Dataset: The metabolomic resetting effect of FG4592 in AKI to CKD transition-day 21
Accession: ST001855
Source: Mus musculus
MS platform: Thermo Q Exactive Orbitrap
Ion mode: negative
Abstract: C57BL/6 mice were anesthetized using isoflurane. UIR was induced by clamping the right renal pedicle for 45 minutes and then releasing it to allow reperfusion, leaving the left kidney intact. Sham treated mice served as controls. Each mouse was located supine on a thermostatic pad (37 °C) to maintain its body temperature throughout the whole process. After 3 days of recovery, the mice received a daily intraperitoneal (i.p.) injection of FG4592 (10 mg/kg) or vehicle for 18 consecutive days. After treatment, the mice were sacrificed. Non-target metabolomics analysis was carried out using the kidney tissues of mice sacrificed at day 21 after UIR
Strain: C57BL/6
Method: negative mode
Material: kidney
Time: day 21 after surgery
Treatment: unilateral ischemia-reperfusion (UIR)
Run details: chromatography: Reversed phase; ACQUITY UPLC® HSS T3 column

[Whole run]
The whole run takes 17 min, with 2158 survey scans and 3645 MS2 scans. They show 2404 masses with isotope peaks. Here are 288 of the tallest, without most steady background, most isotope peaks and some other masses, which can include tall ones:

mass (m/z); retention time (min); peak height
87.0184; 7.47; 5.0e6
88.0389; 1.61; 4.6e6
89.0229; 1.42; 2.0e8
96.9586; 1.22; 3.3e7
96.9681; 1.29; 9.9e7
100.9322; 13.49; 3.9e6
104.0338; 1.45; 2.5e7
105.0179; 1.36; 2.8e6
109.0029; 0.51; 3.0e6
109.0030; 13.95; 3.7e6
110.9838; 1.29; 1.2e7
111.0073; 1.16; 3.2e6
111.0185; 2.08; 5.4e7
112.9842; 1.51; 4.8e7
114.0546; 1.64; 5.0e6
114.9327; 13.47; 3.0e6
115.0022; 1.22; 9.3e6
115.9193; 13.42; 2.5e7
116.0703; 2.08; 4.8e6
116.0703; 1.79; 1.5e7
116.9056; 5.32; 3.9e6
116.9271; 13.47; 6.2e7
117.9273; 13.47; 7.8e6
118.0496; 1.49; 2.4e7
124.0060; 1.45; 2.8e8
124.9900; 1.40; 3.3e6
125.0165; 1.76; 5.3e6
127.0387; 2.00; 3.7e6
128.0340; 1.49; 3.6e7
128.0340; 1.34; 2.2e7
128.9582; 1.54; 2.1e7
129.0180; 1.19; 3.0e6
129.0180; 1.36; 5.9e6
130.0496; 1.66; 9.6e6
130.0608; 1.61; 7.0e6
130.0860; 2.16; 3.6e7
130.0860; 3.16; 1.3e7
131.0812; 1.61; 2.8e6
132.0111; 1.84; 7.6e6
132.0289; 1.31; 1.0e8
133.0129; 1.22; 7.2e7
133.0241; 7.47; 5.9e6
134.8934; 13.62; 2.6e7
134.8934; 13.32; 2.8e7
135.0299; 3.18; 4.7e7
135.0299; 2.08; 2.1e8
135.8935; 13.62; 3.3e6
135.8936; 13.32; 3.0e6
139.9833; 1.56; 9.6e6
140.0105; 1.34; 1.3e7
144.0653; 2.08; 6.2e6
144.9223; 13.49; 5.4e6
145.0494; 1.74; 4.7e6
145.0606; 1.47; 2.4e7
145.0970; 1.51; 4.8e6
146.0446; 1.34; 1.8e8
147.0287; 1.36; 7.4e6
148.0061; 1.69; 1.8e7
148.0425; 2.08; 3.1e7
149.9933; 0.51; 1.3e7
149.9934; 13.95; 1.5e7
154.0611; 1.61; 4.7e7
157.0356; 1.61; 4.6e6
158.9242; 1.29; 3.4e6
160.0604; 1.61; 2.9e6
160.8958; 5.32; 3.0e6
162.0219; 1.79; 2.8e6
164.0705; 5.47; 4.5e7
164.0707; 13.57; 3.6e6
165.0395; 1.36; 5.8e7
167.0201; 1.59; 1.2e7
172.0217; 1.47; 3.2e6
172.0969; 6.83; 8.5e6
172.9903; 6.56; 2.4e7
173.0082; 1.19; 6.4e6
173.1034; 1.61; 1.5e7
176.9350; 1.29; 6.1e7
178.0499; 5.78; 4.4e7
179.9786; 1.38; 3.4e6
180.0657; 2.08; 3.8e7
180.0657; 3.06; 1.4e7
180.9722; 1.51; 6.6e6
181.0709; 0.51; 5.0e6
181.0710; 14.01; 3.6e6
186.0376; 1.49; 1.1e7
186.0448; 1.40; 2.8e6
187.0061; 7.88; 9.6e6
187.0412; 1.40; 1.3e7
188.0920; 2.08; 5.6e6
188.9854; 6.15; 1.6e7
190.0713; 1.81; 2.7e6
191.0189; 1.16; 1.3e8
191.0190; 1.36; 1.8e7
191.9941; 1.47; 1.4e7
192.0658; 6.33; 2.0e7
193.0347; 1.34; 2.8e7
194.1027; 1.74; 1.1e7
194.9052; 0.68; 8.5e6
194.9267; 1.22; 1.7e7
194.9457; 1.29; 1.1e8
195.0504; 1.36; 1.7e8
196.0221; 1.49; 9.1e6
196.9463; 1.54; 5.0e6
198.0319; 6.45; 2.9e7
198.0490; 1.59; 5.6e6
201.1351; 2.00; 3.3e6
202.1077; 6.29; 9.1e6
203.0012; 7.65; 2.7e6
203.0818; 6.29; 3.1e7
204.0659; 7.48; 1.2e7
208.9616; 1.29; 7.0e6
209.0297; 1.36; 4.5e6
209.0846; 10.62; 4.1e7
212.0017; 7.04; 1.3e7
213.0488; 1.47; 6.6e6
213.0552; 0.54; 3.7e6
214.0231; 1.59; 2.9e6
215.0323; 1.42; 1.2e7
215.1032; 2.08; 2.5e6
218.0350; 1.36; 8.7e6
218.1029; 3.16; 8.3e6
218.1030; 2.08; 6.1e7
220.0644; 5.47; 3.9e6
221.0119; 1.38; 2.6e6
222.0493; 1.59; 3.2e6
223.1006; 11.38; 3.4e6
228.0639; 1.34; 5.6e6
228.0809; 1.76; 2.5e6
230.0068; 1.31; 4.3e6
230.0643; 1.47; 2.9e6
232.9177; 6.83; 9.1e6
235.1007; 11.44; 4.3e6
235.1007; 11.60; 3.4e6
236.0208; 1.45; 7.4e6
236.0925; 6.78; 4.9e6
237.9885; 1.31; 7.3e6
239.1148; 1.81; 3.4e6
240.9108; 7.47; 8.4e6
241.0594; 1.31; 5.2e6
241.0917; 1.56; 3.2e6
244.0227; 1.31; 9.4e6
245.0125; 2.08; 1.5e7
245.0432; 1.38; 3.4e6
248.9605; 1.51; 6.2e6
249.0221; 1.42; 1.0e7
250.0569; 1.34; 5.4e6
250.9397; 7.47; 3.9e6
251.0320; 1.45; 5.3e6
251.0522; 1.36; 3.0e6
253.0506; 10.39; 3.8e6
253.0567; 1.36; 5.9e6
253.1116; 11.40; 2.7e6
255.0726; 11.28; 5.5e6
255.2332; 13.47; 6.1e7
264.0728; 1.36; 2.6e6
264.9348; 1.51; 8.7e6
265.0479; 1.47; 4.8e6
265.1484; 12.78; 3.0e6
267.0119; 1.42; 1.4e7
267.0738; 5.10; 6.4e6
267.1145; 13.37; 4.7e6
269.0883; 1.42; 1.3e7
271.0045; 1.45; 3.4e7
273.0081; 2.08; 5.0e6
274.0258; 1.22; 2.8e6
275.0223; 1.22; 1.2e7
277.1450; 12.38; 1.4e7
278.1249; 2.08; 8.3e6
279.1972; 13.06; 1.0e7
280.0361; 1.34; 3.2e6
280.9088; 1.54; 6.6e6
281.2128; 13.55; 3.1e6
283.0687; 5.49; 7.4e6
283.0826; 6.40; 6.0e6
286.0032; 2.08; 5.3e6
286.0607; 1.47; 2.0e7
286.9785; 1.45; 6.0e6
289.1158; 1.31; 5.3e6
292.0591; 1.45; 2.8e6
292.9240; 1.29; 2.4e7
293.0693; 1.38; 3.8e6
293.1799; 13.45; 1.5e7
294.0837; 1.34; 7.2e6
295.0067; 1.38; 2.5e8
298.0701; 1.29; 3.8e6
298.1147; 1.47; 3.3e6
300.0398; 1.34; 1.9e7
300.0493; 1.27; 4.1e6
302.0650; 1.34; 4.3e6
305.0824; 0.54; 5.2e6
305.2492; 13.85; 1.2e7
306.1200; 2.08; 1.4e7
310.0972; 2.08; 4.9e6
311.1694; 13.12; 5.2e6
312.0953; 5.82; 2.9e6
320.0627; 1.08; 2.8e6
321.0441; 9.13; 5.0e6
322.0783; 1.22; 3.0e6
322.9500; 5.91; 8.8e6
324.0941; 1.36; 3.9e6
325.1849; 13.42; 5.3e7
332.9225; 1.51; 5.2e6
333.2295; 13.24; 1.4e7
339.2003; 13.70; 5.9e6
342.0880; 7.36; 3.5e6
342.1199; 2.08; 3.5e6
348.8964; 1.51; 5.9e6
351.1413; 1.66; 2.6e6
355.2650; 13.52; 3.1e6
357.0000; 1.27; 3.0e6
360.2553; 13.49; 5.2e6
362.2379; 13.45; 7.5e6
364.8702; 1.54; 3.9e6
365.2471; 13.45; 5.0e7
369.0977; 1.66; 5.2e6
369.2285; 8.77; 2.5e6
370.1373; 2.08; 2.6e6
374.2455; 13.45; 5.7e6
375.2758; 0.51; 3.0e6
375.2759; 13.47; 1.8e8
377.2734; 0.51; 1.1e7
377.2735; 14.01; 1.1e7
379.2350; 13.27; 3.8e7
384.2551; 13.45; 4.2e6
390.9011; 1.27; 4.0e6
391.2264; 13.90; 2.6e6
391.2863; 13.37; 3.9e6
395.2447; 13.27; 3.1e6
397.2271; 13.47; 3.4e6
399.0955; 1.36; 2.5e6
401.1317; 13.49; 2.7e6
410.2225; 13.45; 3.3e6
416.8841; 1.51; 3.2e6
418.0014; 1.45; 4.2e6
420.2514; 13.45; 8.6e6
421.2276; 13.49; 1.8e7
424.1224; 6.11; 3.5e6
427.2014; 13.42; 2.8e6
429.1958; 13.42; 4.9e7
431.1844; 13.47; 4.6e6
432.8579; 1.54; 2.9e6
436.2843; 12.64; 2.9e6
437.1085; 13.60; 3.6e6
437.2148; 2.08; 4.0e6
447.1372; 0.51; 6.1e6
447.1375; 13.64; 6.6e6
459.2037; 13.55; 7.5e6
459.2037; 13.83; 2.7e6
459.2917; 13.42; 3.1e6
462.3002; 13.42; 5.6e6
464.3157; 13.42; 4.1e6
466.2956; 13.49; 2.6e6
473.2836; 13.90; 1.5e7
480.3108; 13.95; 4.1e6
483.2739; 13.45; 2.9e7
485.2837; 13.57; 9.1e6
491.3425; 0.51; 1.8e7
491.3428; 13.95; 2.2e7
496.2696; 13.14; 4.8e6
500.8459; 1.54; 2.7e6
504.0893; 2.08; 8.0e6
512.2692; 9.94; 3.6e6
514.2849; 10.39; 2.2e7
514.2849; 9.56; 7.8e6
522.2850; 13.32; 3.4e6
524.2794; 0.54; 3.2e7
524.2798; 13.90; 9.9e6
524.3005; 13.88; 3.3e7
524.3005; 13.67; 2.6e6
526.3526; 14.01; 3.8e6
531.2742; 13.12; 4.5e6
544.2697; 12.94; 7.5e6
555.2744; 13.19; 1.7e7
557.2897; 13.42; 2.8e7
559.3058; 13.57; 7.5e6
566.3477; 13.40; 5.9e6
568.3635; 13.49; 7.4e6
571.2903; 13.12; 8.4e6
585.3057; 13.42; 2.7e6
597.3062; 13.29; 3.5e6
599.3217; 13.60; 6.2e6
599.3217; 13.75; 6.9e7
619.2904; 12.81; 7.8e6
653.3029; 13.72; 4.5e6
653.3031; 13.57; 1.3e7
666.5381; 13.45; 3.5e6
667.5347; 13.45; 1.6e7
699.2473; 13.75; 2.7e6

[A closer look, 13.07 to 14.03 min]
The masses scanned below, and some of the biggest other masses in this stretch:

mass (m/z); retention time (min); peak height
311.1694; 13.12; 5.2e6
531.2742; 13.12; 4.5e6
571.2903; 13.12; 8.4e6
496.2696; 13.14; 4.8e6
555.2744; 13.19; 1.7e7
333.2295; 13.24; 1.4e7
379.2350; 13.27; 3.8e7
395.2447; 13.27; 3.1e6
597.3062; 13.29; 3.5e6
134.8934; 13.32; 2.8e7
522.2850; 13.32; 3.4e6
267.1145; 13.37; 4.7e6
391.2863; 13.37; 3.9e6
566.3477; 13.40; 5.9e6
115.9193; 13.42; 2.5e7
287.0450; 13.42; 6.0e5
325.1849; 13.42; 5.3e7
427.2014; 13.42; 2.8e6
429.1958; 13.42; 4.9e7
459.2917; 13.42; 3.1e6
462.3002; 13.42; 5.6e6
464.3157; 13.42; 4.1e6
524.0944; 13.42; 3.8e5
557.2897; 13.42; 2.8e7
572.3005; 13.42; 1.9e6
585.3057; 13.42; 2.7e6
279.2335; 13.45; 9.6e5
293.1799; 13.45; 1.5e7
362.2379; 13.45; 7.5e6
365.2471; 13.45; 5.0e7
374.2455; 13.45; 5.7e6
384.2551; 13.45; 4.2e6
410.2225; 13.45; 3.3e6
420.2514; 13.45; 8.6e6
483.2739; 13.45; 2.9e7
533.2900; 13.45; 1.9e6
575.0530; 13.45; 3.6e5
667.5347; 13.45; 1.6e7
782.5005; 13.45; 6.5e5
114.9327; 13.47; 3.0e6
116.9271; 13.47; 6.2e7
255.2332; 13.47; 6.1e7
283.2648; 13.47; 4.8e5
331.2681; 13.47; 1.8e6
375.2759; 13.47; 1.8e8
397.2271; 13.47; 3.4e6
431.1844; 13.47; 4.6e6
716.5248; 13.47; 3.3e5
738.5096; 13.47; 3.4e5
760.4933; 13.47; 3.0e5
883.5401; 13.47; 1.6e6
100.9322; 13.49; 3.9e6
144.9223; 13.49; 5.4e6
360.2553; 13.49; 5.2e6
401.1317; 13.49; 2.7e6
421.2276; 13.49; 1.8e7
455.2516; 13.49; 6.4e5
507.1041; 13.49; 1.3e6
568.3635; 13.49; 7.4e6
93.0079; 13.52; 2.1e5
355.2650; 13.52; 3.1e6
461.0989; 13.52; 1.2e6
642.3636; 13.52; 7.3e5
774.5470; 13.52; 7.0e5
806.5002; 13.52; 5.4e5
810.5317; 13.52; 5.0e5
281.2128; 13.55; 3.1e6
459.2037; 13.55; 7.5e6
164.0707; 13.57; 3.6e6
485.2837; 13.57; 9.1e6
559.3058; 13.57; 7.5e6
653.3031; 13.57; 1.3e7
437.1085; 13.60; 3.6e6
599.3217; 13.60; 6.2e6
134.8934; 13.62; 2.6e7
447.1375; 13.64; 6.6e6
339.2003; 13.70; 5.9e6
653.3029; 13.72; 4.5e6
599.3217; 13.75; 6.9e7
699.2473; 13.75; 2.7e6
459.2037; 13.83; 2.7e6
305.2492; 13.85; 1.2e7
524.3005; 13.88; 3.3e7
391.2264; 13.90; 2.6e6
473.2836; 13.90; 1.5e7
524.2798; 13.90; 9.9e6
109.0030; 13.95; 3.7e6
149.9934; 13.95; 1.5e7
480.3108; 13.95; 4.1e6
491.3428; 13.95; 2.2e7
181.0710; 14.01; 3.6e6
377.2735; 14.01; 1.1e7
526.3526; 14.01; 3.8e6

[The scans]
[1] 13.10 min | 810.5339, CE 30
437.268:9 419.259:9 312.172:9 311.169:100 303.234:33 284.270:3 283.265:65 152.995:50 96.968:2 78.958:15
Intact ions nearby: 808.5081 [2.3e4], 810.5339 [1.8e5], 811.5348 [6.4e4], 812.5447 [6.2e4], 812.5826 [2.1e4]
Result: Ion formula C44H77NO10P-; adduct and structure open.

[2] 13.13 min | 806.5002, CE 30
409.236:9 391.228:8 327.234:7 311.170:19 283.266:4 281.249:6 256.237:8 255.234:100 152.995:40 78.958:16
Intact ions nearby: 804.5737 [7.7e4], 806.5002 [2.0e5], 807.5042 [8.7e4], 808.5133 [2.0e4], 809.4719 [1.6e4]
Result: Ion formula C44H73NO10P-; adduct and structure open.

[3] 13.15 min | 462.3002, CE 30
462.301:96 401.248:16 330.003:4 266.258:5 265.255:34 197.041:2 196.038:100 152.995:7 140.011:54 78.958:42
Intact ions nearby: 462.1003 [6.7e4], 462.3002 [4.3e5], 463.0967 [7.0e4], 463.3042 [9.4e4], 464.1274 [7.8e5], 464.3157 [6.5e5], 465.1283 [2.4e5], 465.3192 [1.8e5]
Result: Formula candidates: C23H45NO6P-, score 0.53. Top candidate: [M-H]- of C23H46NO6P. Under C23H45NO6P-: assigned product ions: 152.995 C3H6O5P-, 140.011 C2H7NO4P-, 78.958 O3P-. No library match.

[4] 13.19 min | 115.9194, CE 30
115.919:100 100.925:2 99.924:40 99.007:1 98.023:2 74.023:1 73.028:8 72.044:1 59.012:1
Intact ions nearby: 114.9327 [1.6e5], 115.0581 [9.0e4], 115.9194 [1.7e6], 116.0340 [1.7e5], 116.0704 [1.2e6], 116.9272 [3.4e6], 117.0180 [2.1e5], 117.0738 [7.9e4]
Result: Likely inorganic or metal-containing ion. Confidence 0.80.

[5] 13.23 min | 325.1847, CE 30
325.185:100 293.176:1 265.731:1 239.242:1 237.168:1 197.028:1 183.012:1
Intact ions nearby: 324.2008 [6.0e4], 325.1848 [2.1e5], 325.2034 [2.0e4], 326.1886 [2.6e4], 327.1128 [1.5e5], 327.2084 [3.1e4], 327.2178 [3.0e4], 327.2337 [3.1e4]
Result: C18H29O3S-; most likely C18H30O3S as [M-H]-. No structure assigned. This scan alone may not settle the call. Confidence 0.79.
Possible structures for C18H30O3S [M-H]- (probability): 0.10 2-dodecylbenzenesulfonic acid, CCCCCCCCCCCCc1ccccc1S(=O)(=O)O; 0.10 Dodecylbenzenesulfonic acid, CCCCCCCCCCCCc1ccc(S(=O)(=O)O)cc1; 0.03 4-dodecan-3-ylbenzenesulfonic acid, CCCCCCCCCC(CC)c1ccc(S(=O)(=O)O)cc1; 0.03 3-dodecylbenzenesulfonic acid, CCCCCCCCCCCCc1cccc(S(=O)(=O)O)c1; 0.74 none of these
Fragment ions: 237.168 = C15H25S- (loss of C3H4O3); 197.028 = C9H9O3S-; 183.012 = C8H7O3S-

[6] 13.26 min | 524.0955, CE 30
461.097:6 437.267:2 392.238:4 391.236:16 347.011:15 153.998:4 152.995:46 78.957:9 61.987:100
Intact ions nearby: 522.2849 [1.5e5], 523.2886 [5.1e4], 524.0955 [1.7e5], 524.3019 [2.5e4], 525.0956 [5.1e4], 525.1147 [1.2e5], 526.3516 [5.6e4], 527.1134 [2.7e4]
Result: Formula candidates: C22H23NO12P-, score 0.23. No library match.

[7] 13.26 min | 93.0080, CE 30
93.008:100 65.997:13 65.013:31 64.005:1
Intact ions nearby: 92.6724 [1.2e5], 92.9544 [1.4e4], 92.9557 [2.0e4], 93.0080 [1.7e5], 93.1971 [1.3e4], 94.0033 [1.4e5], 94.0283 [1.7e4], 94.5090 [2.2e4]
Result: C4HN2O-; most likely C4H2N2O as [M-H]-. No structure assigned. This scan alone may not settle the call. Confidence 0.92. The spectrum may be mixed.
Possible structures for C4H2N2O [M-H]- (probability): 0.46 2-(hydroxymethylidene)propanedinitrile, N#CC(C#N)=CO; 0.54 none of these
Fragment ions: 93.008 = C4HN2O- precursor; 65.997 = C3NO- (loss of HCN); 65.013 = C3HN2- (loss of CO)

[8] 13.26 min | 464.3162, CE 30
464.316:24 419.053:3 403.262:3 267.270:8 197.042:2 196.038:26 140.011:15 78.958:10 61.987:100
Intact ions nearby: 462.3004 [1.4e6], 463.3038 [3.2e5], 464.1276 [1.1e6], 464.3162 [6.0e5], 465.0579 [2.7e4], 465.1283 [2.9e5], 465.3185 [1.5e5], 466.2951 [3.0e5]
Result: Best ion formula, uncertain: C23H47NO6P-. Confidence 0.63. The spectrum may be mixed.
Fragment ions: 464.316 = C23H47NO6P- precursor; 140.011 = C2H7NO4P-; 78.958 = O3P-

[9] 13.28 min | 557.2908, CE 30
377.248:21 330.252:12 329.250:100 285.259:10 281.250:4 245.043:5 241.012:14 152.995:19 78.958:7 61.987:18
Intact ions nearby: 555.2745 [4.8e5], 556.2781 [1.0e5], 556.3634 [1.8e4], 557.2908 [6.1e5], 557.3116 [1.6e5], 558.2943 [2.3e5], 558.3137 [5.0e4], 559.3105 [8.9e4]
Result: Ion formula C28H46O9P-; adduct and structure open. This scan alone may not settle the call.

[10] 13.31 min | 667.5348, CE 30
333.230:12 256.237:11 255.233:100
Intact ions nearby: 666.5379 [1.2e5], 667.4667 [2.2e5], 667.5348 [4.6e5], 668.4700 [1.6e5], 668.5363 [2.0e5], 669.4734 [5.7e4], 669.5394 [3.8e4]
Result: Formula candidates: C35H76N2O7P-, score 0.18. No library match.

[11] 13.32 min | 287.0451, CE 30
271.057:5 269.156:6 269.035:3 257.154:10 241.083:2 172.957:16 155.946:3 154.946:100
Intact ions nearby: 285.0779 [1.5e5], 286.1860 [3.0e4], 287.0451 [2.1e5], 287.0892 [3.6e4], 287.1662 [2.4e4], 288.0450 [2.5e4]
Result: Likely inorganic or metal-containing ion. Confidence 0.80.

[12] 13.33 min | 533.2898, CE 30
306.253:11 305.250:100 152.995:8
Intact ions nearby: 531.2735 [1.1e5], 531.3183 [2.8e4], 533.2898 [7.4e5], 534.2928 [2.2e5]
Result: Best ion formula, uncertain: C26H46O9P-.

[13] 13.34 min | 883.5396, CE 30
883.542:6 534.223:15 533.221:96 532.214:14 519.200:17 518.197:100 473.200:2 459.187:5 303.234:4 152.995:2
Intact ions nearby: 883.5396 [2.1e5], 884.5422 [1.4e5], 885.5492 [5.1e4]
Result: Best ion formula, uncertain: C55H71N4O6-. Confidence 0.50. Class: Tetrapyrroles and derivatives.
Fragment ions: 532.214 = C33H30N3O4-; 518.197 = C33H28NO5-

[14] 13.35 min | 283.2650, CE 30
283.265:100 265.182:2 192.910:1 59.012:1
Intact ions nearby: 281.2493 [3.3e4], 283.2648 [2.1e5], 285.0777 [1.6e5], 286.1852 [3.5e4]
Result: Best ion formula, uncertain: C18H35O2-. May be an in-source fragment.

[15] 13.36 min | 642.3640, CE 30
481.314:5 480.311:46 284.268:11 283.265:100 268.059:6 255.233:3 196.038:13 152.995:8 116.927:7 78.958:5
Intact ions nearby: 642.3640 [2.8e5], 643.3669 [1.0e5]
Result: C29H57NO12P-; most likely C29H58NO12P as [M-H]-. No structure assigned.

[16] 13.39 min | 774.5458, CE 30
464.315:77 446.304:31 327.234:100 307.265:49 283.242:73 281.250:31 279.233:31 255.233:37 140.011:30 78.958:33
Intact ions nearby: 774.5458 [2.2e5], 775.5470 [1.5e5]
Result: C45H77NO7P-; most likely C45H78NO7P as [M-H]-. No structure assigned. Confidence 0.84. Class: Glycerophospholipids.
Fragment ions: 283.242 = C21H31-; 279.233 = C18H31O2-; 255.233 = C16H31O2-; 140.011 = C2H7NO4P-; 78.958 = O3P-

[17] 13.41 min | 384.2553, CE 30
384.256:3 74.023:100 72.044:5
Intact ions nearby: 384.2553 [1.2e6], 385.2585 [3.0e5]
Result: Likely the lipid FA 22:6 amide of glycine (C24H35NO3, [M-H]-). Confidence 0.78.
Fragment ions: 74.023 = C2H4NO2-; 72.044 = C3H6NO-

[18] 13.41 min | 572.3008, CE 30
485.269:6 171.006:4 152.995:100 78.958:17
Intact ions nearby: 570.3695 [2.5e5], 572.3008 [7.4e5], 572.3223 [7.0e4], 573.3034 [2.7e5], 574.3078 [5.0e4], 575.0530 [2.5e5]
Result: Tentatively the lipid LPS 22:4 (C28H48NO9P, [M-H]-). Confidence 0.57.
Fragment ions: 152.995 = C3H6O5P-; 78.958 = O3P-

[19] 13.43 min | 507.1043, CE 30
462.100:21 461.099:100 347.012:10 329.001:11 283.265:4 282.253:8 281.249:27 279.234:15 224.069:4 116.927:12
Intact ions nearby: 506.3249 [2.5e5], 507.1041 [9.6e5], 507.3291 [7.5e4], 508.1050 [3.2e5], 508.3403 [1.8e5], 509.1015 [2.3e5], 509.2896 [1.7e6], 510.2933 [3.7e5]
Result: Losses from the precursor: CH2O2 to 461.099. Formula candidates: C22H23N2O10S-, score 0.21; C25H19N2O10-, score 0.20. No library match.

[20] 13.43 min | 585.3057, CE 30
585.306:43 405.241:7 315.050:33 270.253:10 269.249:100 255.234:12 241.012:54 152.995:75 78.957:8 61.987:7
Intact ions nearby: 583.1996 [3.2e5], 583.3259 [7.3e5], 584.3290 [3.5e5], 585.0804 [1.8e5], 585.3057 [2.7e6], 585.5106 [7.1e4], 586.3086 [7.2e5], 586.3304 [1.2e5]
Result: Ion formula C26H50O12P-; adduct and structure open.

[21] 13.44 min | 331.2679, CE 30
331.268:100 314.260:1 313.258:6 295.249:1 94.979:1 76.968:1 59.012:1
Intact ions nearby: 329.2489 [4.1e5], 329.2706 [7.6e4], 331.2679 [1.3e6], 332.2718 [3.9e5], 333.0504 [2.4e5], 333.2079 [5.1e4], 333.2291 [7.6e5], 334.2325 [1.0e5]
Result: Losses from the precursor: H2O to 313.258. Formula candidates: C16H35N4O3-, score 0.60. Top candidate: [M-H]- of C16H36N4O3. Under C16H35N4O3-: assigned ions: 313.258 C16H33N4O2-, 295.249 C16H31N4O-. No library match.

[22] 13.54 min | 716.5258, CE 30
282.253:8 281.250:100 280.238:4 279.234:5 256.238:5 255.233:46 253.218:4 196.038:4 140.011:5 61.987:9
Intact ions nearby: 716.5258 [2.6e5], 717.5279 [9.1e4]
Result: Ion formula C39H75NO8P-; adduct and structure open.

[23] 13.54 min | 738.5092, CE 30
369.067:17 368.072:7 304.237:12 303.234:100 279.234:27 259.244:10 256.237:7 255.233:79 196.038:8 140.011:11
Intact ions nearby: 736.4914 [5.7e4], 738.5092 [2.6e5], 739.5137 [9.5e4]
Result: [M-H]- of PE 36:4, C41H74NO8P (rule-based lipid annotation).
Fragment ions: 255.233 = C16H31O2-; 140.011 = C2H7NO4P-

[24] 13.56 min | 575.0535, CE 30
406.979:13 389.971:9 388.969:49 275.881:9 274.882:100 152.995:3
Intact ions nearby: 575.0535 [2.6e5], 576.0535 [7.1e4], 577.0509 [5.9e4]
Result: Likely inorganic or metal-containing ion. Confidence 0.80.

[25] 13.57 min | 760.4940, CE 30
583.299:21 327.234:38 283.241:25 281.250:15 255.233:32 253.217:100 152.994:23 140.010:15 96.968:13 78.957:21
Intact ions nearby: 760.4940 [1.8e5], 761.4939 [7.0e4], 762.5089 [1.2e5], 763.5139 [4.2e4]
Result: Comes out with scan 23, and together they fit one molecule, C41H74NO8P, as [M-H]- there and [M+Na-2H]- here. From this scan alone: Likely the lipid PE 38:7 (C43H72NO8P, [M-H]-). Confidence 0.90.
Fragment ions: 283.241 = C21H31-; 255.233 = C16H31O2-; 253.217 = C16H29O2-; 152.994 = C3H6O5P-; 140.010 = C2H7NO4P-; 96.968 = H2O4P-; 78.957 = O3P-

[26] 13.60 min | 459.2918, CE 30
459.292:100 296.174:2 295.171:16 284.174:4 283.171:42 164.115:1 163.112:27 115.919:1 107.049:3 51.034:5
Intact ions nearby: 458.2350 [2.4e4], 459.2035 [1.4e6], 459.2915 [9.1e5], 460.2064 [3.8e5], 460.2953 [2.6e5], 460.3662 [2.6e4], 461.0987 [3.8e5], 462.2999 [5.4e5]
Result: Formula: undetermined. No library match. The spectrum may be mixed.

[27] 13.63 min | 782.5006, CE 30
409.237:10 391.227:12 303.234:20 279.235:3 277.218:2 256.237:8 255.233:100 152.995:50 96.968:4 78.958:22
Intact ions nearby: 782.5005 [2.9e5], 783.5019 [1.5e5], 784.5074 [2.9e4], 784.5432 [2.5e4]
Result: Ion formula C42H73NO10P-; adduct and structure open. Confidence 1.00. Class: Glycerophospholipids.
Fragment ions: 152.995 = C3H6O5P-; 78.958 = O3P-

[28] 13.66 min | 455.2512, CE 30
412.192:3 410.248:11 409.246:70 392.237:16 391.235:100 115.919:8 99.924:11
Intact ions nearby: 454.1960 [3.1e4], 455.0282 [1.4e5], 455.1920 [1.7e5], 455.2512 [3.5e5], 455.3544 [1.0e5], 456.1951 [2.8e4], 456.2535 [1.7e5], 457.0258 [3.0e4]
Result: Losses from the precursor: CH2O2 to 409.246, CH2O2 + H2O to 391.235. Formula: undetermined. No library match. The spectrum may be mixed.

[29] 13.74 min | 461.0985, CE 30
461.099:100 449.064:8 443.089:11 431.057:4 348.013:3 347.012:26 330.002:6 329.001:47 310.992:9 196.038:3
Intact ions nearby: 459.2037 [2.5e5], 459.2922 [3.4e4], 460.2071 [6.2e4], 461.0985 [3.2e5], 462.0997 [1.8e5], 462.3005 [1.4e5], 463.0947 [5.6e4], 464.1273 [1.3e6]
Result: Losses from the precursor: H2O to 443.089. Formula: undetermined. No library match.

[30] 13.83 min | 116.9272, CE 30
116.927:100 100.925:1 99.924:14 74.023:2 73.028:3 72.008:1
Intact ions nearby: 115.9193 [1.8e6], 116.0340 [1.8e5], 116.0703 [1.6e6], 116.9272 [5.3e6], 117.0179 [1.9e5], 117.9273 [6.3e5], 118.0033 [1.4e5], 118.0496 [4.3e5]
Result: Formula: undetermined. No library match.

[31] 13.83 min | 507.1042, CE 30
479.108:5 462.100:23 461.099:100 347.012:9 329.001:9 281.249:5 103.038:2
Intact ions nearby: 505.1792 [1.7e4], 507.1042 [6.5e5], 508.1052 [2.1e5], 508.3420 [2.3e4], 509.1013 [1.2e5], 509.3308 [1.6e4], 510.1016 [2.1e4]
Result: Losses from the precursor: CH2O2 to 461.099. Formula candidates: C22H23N2O10S-, score 0.31; C18H23N2O15-, score 0.15. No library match.

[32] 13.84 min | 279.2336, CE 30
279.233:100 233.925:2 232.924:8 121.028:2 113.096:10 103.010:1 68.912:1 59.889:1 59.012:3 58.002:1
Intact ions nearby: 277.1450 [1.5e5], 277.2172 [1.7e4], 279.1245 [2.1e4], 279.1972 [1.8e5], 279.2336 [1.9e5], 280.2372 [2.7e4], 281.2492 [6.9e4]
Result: Ion formula C18H31O2-; adduct and structure open. This scan alone may not settle the call. The spectrum may be mixed.

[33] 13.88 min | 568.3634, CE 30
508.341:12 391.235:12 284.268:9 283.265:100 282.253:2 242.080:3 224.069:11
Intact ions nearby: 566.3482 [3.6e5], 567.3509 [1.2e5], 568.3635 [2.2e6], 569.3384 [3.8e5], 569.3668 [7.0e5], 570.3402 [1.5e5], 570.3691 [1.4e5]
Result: Ion formula C27H55NO9P-; adduct and structure open.

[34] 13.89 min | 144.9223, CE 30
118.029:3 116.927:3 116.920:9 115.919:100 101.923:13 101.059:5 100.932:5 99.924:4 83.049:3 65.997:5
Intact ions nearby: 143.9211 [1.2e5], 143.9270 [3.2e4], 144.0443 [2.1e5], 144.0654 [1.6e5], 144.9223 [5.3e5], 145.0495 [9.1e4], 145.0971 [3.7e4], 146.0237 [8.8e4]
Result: Likely inorganic or metal-containing ion. Confidence 0.80.

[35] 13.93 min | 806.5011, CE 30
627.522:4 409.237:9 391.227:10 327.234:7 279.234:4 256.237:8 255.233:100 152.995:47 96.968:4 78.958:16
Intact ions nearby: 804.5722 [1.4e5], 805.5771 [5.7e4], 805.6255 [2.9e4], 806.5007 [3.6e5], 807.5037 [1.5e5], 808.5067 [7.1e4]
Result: This mass peaks at the same time as that of scan 23, and the two masses fit one molecule, C41H74NO8P, as [M-H]- there and [M-H+HCOONa]- here. Going by this scan only: Ion formula C44H73NO10P-; adduct and structure open. Confidence 0.99. Class: Glycerophospholipids.
Fragment ions: 255.233 = C16H31O2-; 152.995 = C3H6O5P-; 78.958 = O3P-

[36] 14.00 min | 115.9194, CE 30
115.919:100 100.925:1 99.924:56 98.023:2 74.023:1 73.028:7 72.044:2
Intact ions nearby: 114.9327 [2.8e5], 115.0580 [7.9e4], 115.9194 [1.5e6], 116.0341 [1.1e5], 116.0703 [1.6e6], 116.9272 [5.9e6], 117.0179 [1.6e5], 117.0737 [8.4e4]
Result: Likely inorganic or metal-containing ion. Confidence 0.80. The spectrum may be mixed.

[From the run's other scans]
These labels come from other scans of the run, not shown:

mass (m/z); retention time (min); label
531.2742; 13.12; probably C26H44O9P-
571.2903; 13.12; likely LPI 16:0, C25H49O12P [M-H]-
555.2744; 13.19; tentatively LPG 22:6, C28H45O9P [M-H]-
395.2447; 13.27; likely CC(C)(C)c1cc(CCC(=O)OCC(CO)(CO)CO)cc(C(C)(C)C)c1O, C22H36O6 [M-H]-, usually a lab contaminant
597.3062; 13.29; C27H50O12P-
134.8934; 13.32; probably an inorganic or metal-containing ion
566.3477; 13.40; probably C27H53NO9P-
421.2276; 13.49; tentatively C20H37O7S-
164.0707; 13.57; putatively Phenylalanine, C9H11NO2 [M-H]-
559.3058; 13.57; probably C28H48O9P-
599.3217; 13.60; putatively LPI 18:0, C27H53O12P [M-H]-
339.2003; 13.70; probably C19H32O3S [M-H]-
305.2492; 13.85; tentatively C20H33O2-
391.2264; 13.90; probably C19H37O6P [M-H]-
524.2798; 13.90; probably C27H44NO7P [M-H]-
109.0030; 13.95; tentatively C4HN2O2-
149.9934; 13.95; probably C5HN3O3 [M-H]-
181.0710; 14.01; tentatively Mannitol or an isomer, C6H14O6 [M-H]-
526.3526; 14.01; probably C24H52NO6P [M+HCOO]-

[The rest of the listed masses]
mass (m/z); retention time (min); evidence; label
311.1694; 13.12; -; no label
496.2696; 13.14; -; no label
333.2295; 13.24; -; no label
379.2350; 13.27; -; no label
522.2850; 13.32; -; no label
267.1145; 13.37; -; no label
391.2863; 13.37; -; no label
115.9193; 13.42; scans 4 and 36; probably an inorganic or metal-containing ion
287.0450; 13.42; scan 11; probably an inorganic or metal-containing ion
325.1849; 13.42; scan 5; probably C18H30O3S [M-H]-
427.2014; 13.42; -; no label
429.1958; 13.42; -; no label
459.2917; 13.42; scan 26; no label
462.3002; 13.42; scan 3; no label
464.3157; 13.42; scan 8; tentatively C23H47NO6P- (the spectrum may be mixed)
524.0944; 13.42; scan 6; no label
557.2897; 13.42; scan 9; probably C28H46O9P-
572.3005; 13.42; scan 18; tentatively LPS 22:4, C28H48NO9P [M-H]-
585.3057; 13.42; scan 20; probably C26H50O12P-
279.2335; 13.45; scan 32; probably C18H31O2- (the spectrum may be mixed)
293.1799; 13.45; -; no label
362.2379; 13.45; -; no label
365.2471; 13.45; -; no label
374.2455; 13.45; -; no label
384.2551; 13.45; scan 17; likely FA 22:6 amide of glycine, C24H35NO3 [M-H]-
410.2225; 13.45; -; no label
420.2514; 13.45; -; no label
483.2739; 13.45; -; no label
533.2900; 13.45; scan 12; tentatively C26H46O9P-
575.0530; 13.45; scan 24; probably an inorganic or metal-containing ion
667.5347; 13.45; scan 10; no label
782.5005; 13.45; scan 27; C42H73NO10P-
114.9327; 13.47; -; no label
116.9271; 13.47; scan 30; no label
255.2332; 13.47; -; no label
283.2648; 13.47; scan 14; tentatively C18H35O2-
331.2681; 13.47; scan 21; no label
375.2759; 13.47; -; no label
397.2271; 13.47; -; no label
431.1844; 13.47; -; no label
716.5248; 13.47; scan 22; probably C39H75NO8P-
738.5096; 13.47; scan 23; PE 36:4, C41H74NO8P [M-H]-
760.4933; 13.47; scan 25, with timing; likely PE 38:7, C43H72NO8P [M-H]-, though it may just be [M+Na-2H]- of the molecule that gives 738.5096 (PE 36:4)
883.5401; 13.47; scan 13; tentatively C55H71N4O6-
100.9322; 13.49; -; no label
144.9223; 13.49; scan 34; probably an inorganic or metal-containing ion
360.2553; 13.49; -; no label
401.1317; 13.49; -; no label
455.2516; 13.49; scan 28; no label
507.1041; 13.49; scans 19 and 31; no label
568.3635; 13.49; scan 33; probably C27H55NO9P-
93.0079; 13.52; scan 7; probably C4H2N2O [M-H]- (the spectrum may be mixed)
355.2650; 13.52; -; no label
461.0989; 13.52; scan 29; no label
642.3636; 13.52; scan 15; probably C29H58NO12P [M-H]-
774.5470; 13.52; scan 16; probably C45H78NO7P [M-H]-
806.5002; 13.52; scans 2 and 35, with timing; probably C44H73NO10P-, though it may just be [M-H+HCOONa]- of the molecule that gives 738.5096 (PE 36:4)
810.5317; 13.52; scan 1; probably C44H77NO10P-
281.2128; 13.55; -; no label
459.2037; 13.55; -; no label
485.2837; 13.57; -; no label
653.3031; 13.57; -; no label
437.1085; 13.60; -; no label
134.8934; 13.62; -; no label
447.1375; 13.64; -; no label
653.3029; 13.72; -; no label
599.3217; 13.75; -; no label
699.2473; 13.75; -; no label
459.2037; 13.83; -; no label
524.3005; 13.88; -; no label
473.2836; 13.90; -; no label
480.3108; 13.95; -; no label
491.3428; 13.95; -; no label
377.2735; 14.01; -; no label